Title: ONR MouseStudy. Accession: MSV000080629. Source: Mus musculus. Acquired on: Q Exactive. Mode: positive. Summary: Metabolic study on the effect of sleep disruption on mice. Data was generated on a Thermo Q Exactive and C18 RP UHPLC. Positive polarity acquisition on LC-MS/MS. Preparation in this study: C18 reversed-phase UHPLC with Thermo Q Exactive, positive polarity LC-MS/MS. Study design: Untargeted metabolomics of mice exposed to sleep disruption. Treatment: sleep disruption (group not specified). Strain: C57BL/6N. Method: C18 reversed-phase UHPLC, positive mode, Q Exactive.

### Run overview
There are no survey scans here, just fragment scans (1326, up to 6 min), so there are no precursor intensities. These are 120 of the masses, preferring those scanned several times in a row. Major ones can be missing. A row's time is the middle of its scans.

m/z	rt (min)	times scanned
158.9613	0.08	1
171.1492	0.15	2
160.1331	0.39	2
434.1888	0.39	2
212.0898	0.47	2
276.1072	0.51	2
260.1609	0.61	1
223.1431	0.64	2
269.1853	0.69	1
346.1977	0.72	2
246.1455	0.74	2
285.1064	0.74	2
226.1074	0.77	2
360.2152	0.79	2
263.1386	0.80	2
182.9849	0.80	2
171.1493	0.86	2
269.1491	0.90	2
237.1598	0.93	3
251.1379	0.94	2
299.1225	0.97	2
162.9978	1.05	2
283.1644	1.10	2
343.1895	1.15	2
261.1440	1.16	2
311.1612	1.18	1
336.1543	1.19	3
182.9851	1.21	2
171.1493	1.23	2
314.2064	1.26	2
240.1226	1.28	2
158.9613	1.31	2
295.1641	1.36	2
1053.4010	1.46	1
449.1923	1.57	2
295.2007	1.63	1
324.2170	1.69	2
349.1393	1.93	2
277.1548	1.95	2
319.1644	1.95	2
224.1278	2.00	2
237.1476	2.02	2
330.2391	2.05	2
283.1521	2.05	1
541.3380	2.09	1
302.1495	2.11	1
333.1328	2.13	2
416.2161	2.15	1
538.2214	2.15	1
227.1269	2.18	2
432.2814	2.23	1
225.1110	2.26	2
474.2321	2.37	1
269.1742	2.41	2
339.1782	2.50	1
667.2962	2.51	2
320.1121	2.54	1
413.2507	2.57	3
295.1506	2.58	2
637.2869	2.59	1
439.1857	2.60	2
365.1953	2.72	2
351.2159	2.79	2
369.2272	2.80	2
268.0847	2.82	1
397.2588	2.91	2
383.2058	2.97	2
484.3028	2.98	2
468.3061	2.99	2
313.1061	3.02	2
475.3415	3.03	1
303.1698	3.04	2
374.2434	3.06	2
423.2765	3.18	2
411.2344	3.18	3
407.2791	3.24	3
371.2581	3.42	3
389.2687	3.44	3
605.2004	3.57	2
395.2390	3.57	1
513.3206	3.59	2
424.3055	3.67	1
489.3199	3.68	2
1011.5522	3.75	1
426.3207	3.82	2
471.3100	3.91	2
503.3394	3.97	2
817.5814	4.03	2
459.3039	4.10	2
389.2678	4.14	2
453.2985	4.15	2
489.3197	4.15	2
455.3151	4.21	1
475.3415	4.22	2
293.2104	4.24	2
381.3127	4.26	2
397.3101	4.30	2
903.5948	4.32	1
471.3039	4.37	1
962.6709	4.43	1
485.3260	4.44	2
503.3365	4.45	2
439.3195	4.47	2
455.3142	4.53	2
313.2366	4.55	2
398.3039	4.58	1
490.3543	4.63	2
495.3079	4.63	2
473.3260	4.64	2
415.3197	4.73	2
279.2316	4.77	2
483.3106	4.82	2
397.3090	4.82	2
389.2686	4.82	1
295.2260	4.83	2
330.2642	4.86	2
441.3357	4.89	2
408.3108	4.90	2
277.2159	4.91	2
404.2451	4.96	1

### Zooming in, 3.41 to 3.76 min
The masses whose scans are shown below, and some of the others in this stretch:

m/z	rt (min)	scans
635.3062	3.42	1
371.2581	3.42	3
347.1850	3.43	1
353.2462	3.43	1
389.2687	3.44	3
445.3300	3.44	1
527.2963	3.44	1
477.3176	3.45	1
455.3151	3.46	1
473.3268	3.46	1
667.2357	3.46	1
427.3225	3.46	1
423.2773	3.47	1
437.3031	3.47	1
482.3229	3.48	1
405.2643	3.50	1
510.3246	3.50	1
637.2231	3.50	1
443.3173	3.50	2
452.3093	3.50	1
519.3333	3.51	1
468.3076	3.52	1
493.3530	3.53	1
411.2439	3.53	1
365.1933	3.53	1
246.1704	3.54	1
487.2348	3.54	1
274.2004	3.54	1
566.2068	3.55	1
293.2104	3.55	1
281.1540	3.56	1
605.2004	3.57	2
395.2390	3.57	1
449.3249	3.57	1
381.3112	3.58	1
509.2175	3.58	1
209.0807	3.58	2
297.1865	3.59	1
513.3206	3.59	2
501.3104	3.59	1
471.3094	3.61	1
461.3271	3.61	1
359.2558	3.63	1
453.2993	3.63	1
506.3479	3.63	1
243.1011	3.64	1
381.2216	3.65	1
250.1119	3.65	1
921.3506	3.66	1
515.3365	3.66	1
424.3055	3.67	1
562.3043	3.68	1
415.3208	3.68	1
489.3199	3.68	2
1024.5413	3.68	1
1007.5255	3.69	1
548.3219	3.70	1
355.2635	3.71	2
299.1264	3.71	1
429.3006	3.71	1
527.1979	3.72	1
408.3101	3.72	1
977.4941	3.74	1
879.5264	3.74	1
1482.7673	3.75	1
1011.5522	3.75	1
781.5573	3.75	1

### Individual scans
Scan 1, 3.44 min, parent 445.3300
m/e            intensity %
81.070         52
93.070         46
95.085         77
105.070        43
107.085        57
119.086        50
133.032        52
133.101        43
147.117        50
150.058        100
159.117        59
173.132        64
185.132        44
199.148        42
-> The ion is C28H45O4+. A better scan would help confirm this.

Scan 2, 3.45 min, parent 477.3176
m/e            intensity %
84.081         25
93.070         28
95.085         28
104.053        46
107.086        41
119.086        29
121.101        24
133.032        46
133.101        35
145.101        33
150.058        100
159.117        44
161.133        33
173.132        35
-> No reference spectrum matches. Tentative formulas, best first: C24H49N2O3S2+, score 0.10. Fragments with one fitting formula: 173.132 C13H17+, 161.133 C12H17+, 159.117 C12H15+, 133.101 C10H13+, 107.086 C8H11+.

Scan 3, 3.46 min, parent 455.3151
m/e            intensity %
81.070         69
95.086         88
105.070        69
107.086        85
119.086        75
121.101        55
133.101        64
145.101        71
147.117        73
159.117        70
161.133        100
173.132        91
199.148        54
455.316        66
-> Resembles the [M+H-H2O]+ spectrum of Asiatic Acid (CC1CCC2(C(=O)O)CCC3(C)C(=CCC4C5(C)CC(O)C(O)C(C)(CO)C5CCC43C)C2C1C, m/z 471.3469); the precursor differs by -CH4. That gives C29H43O4+. Treat the relationship as a lead only.

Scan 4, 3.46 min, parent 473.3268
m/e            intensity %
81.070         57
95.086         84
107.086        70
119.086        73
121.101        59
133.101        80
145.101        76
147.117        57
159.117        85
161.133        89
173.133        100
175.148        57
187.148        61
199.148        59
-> Level 3: related to the [M+H-H2O]+ ion of Asiatic Acid, CC1CCC2(C(=O)O)CCC3(C)C(=CCC4C5(C)CC(O)C(O)C(C)(CO)C5CCC43C)C2C1C, with +O -CH2 (+1.9793 Da). Ion formula C29H45O5+. Treat the relationship as a lead only.

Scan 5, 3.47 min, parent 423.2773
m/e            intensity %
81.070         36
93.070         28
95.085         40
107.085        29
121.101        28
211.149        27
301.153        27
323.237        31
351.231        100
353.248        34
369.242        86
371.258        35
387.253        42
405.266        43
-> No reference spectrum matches. No confident formula. Mass differences fit H2O to 405.266. Fragments with one fitting formula: 107.085 C8H11+, 95.085 C7H11+, 93.070 C7H9+, 81.070 C6H9+.

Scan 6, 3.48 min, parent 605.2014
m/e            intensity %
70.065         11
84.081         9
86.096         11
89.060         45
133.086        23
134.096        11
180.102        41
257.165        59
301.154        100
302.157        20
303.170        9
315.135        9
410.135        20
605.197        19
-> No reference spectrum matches. No confident formula. Fragments with one fitting formula: 134.096 C9H12N+, 89.060 C4H9O2+, 86.096 C5H12N+, 84.081 C5H10N+, 70.065 C4H8N+.

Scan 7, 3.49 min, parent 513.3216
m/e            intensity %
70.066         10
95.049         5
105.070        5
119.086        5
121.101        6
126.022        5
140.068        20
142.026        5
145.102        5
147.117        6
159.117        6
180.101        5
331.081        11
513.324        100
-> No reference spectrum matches. No confident formula. Fragments with one fitting formula: 159.117 C12H15+, 147.117 C11H15+, 119.086 C9H11+, 105.070 C8H9+, 70.066 C4H8N+.

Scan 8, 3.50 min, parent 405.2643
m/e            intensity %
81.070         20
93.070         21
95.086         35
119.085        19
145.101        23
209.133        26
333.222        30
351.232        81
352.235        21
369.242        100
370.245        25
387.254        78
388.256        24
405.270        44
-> The ion is C24H37O5+. Class: Steroids and steroid derivatives.

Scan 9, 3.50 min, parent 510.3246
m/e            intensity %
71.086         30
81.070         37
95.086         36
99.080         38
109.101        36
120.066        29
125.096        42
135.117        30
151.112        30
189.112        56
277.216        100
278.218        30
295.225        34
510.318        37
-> The ion is C24H48NO10+.

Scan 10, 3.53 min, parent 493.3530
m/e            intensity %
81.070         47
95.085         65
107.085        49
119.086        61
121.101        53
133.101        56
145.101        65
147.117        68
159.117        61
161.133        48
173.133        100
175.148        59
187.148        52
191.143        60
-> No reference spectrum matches. No confident formula. Fragments with one fitting formula: 173.133 C13H17+, 147.117 C11H15+, 145.101 C11H13+, 119.086 C9H11+, 95.085 C7H11+.

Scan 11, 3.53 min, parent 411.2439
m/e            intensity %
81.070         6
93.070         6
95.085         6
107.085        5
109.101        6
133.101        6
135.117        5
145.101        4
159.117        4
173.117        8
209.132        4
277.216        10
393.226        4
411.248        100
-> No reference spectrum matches. No confident formula. Fragments with one fitting formula: 173.117 C9H17O3+, 109.101 C8H13+, 95.085 C7H11+, 93.070 C7H9+, 81.070 C6H9+.

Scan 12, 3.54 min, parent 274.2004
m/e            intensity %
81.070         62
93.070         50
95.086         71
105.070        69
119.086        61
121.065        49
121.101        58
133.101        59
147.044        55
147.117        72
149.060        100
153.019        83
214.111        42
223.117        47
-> Best ion formula, uncertain: C14H28NO4+.

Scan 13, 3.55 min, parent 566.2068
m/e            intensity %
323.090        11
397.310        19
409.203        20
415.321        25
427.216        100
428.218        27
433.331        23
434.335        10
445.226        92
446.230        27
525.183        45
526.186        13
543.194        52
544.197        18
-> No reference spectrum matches. No confident formula.

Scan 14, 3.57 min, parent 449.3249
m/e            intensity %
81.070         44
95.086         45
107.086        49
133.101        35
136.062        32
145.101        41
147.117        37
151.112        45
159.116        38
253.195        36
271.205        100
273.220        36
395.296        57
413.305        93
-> Level 4: C27H45O5+.

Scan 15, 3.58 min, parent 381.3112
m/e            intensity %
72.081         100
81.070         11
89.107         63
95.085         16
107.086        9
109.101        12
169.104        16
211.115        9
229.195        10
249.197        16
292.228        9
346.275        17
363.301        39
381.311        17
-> Likely formula C22H40N2O3 ([M+H]+, ion C22H41N2O3+).
Candidates for C22H40N2O3 [M+H]+, with the chance of each:
- CCCCCC(O)C=CC1CCC(=O)C1CCCCC(=O)NCCCCN (in silico) 0.11
- not listed 0.89

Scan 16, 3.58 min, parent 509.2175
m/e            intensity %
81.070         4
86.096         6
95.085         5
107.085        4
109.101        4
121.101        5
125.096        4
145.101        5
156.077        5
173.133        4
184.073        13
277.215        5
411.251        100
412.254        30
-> Likely formula C24H38O8S ([M+Na]+, ion C24H38NaO8S+). Class: Steroids and steroid derivatives. A better scan would help confirm this.
Candidates for C24H38O8S [M+Na]+, with the chance of each:
- CC(CCC(=O)O)C1CCC2C3C(O)CC4CC(OS(=O)(=O)O)CCC4(C)C3CC(=O)C12C (in silico) 0.12
- CC(CCC(=O)O)C1CCC2C3C(OS(=O)(=O)O)CC4CC(=O)CCC4(C)C3CC(O)C12C 0.11
- CC(CCC(=O)O)C1CCC2C3C(=O)CC4CC(O)CCC4(C)C3CC(OS(=O)(=O)O)C12C (in silico) 0.03
- not listed 0.74

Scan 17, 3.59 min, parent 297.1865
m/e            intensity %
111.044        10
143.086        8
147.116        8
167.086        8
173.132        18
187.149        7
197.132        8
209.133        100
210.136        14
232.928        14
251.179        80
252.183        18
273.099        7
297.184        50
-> The ion is C20H25O2+.
Candidates for C20H24O2 [M+H]+, with the chance of each:
- CC(C)c1ccc2c(c1)CCC1C3=C(CCC21C)C(=O)OC3 0.29
- not listed 0.71

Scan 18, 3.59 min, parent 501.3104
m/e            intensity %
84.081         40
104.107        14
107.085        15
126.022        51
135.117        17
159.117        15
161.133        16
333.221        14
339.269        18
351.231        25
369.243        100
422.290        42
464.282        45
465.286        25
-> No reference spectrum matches. No confident formula. Fragments with one fitting formula: 161.133 C12H17+, 159.117 C12H15+, 135.117 C10H15+, 107.085 C8H11+, 84.081 C5H10N+.

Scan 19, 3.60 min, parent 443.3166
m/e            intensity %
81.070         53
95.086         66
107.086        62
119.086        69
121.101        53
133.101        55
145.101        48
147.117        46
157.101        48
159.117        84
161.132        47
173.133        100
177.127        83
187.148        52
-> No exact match. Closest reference: 9-acetyl-17-hydroxy-10,14-dimethyl-20-oxahexacyclo[11.9.0.0<2,10>.0<4,9>.0<14, 19>.0<19,21>]docosane, CC(=O)C12CCCCC1CC1C3CC4OC45CC(O)CCC5(C)C3CCC12C ([M+H]+ 387.2894), shifted by +56.0262 (+C3H4O). So [M+H]+ of C28H42O4. The scaffold is a hypothesis.

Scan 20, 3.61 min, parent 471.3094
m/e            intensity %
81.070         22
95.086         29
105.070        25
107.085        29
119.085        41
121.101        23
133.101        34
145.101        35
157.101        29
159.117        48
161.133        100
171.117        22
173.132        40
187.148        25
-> Likely formula C29H42O5 ([M+H]+, ion C29H43O5+).

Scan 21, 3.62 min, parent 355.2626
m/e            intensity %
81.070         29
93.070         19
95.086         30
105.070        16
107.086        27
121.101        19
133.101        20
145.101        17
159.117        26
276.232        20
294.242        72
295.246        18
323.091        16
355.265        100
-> Likely formula C24H38O4 ([M+H-2H2O]+, ion C24H35O2+). Class: Steroids and steroid derivatives.
Candidates for C24H38O4 [M+H-2H2O]+, with the chance of each:
- Apocholic acid, CC(CCC(=O)O)C1CCC2=C3CCC4CC(O)CCC4(C)C3CC(O)C21C 0.18
- CC(CCC(=O)O)C1CCC2C3C(O)CC4CCC=CC4(C)C3CC(O)C12C 0.10
- 3alpha,7beta-Dihydroxy-5beta-chol-22-en-24-oic Acid, CC(C=CC(=O)O)C1CCC2C3C(O)CC4CC(O)CCC4(C)C3CCC12C 0.07
- not listed 0.65

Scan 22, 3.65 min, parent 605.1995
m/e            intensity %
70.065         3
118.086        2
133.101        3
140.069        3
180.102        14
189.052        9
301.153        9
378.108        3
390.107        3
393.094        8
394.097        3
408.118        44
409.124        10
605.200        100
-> Likely formula C31H34O11 ([M+Na]+, ion C31H34NaO11+). A better scan would help confirm this.

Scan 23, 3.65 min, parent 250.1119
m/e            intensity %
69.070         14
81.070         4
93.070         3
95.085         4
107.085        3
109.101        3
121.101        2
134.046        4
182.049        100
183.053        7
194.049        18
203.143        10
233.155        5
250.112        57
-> Tentatively N-(3-methylbut-2-enyl)-2-methylsulfanyl-7H-purin-6-amine, CSc1nc(NCC=C(C)C)c2[nH]cnc2n1 (C11H15N5S, [M+H]+).
Candidates for C11H15N5S [M+H]+, with the chance of each:
- N-(3-methylbut-2-enyl)-2-methylsulfanyl-7H-purin-6-amine, CSc1nc(NCC=C(C)C)c2[nH]cnc2n1 0.60
- not listed 0.40

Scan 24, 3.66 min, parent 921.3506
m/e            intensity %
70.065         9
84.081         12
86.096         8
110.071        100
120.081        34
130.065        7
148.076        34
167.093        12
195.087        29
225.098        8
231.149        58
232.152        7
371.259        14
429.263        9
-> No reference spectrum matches. No confident formula. Fragments with one fitting formula: 130.065 C9H8N+, 120.081 C8H10N+, 86.096 C5H12N+, 84.081 C5H10N+, 70.065 C4H8N+.

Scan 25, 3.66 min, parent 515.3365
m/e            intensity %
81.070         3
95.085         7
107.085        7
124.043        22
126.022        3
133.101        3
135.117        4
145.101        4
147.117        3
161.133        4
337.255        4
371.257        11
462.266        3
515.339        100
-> Best ion formula, uncertain: C31H47O6+.
Candidates for C31H46O6 [M+H]+, with the chance of each:
- 3-keto Fusidic acid, CC(=O)OC1CC2(C)C(CC(O)C3C4(C)CCC(=O)C(C)C4CCC32C)C1=C(CCC=C(C)C)C(=O)O 0.05
- CC(=O)OC1CC2(C)C(CC(O)C3C4(C)C=CC(O)C(C)C4CCC32C)C1=C(CCC=C(C)C)C(=O)O 0.04
- CC(=O)OC1CC2(C)C(C=C(O)C3C4(C)CCC(O)C(C)C4CCC32C)C1=C(CCC=C(C)C)C(=O)O 0.04
- not listed 0.87

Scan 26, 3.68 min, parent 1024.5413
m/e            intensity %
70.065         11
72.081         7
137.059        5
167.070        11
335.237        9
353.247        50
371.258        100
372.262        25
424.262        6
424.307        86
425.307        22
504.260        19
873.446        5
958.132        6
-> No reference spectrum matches. No confident formula. Fragments with one fitting formula: 72.081 C4H10N+, 70.065 C4H8N+.

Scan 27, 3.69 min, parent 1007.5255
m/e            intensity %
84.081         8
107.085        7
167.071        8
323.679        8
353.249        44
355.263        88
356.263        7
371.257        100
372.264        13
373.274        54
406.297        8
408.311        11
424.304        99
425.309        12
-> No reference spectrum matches. No confident formula. Fragments with one fitting formula: 167.071 C9H11O3+, 107.085 C8H11+, 84.081 C5H10N+.

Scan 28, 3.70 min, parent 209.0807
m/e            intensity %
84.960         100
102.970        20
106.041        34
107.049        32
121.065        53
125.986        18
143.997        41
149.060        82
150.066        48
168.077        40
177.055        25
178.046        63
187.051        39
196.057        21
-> The ion is C11H13O4+. Some main peaks are unassigned, so the spectrum may be mixed.

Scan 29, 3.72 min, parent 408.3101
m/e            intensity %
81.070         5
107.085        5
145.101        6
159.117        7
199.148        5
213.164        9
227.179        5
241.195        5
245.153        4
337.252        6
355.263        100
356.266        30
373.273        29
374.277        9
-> Comes out with scan 21, and the two masses fit one molecule, C24H38O4, as [M+H-2H2O]+ there and [M+NH4]+ here. Tentatively 7alpha-hydroxy-3-oxo-5beta-cholan-24-oate, CC(CCC(=O)O)C1CCC2C3C(O)CC4CC(=O)CCC4(C)C3CCC12C or a related isomer (C24H38O4, [M+NH4]+). Class: Steroids and steroid derivatives.

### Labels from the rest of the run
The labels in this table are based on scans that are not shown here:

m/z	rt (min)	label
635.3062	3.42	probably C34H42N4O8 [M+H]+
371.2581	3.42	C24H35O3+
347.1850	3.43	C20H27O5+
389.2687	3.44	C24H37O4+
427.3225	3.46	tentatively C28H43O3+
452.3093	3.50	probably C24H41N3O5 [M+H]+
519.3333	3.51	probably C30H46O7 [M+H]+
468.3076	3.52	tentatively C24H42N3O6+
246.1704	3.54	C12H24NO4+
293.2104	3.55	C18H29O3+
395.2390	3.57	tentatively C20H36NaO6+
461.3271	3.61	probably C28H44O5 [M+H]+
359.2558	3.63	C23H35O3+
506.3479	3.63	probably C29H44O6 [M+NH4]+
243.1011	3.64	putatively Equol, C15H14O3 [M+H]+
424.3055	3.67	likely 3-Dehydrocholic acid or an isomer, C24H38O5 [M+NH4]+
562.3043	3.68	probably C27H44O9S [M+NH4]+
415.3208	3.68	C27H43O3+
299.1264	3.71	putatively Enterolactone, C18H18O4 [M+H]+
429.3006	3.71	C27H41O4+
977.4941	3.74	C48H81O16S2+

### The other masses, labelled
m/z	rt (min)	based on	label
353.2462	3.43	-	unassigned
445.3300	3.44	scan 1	probably C28H45O4+
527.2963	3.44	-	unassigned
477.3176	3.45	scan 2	unassigned
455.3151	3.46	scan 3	C29H43O4+
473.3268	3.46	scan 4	C29H45O5+
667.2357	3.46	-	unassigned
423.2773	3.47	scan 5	unassigned
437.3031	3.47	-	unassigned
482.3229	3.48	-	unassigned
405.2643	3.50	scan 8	C24H37O5+
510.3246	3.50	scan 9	C24H48NO10+
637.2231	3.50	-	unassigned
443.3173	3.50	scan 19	probably C28H42O4 [M+H]+
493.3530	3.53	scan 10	unassigned
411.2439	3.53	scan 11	unassigned
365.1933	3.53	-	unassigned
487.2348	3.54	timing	probably [M+H]+ of the molecule that gives 509.2175 (C24H38O8S)
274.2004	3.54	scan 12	tentatively C14H28NO4+
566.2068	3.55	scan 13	unassigned
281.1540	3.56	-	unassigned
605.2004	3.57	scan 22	probably C31H34O11 [M+Na]+
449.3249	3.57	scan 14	C27H45O5+
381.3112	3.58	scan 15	probably C22H40N2O3 [M+H]+
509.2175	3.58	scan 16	probably C24H38O8S [M+Na]+
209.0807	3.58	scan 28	probably C11H13O4+ (the spectrum may be mixed)
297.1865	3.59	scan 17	C20H25O2+
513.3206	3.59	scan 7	unassigned
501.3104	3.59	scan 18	unassigned
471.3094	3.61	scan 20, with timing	probably [M+H-H2O]+ of the molecule that gives 506.3479 (C29H44O6)
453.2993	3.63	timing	probably [M+H-2H2O]+ of the molecule that gives 506.3479 (C29H44O6)
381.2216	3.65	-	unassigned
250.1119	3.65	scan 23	tentatively N-(3-methylbut-2-enyl)-2-methylsulfanyl-7H-purin-6-amine, C11H15N5S [M+H]+
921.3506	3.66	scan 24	unassigned
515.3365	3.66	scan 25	tentatively C31H47O6+
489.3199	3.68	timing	probably [M+H]+ of the molecule that gives 506.3479 (C29H44O6)
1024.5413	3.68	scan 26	unassigned
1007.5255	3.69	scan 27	unassigned
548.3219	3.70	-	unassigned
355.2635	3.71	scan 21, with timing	probably [M+H-2H2O]+ of the molecule that gives 408.3101 (tentatively 7alpha-hydroxy-3-oxo-5beta-cholan-24-oate or an isomer)
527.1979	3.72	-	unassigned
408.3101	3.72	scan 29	tentatively 7alpha-hydroxy-3-oxo-5beta-cholan-24-oate or an isomer, C24H38O4 [M+NH4]+
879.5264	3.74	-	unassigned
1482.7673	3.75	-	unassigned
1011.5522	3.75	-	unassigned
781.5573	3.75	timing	probably [2M+H]+ of the molecule that gives 408.3101 (tentatively 7alpha-hydroxy-3-oxo-5beta-cholan-24-oate or an isomer)

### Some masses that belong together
- At 3.58 min, 2 masses probably come from one molecule, C24H38O8S: 509.2175 [M+Na]+ and 487.2348 [M+H]+.
- At 3.63 min, 4 masses probably come from one molecule, C29H44O6: 506.3479 [M+NH4]+, 489.3199 [M+H]+, 471.3094 [M+H-H2O]+ and 453.2993 [M+H-2H2O]+.
- At 3.72 min, 3 masses probably come from one molecule, tentatively 7alpha-hydroxy-3-oxo-5beta-cholan-24-oate or an isomer (C24H38O4): 408.3101 [M+NH4]+, 355.2635 [M+H-2H2O]+ and 781.5573 [2M+H]+.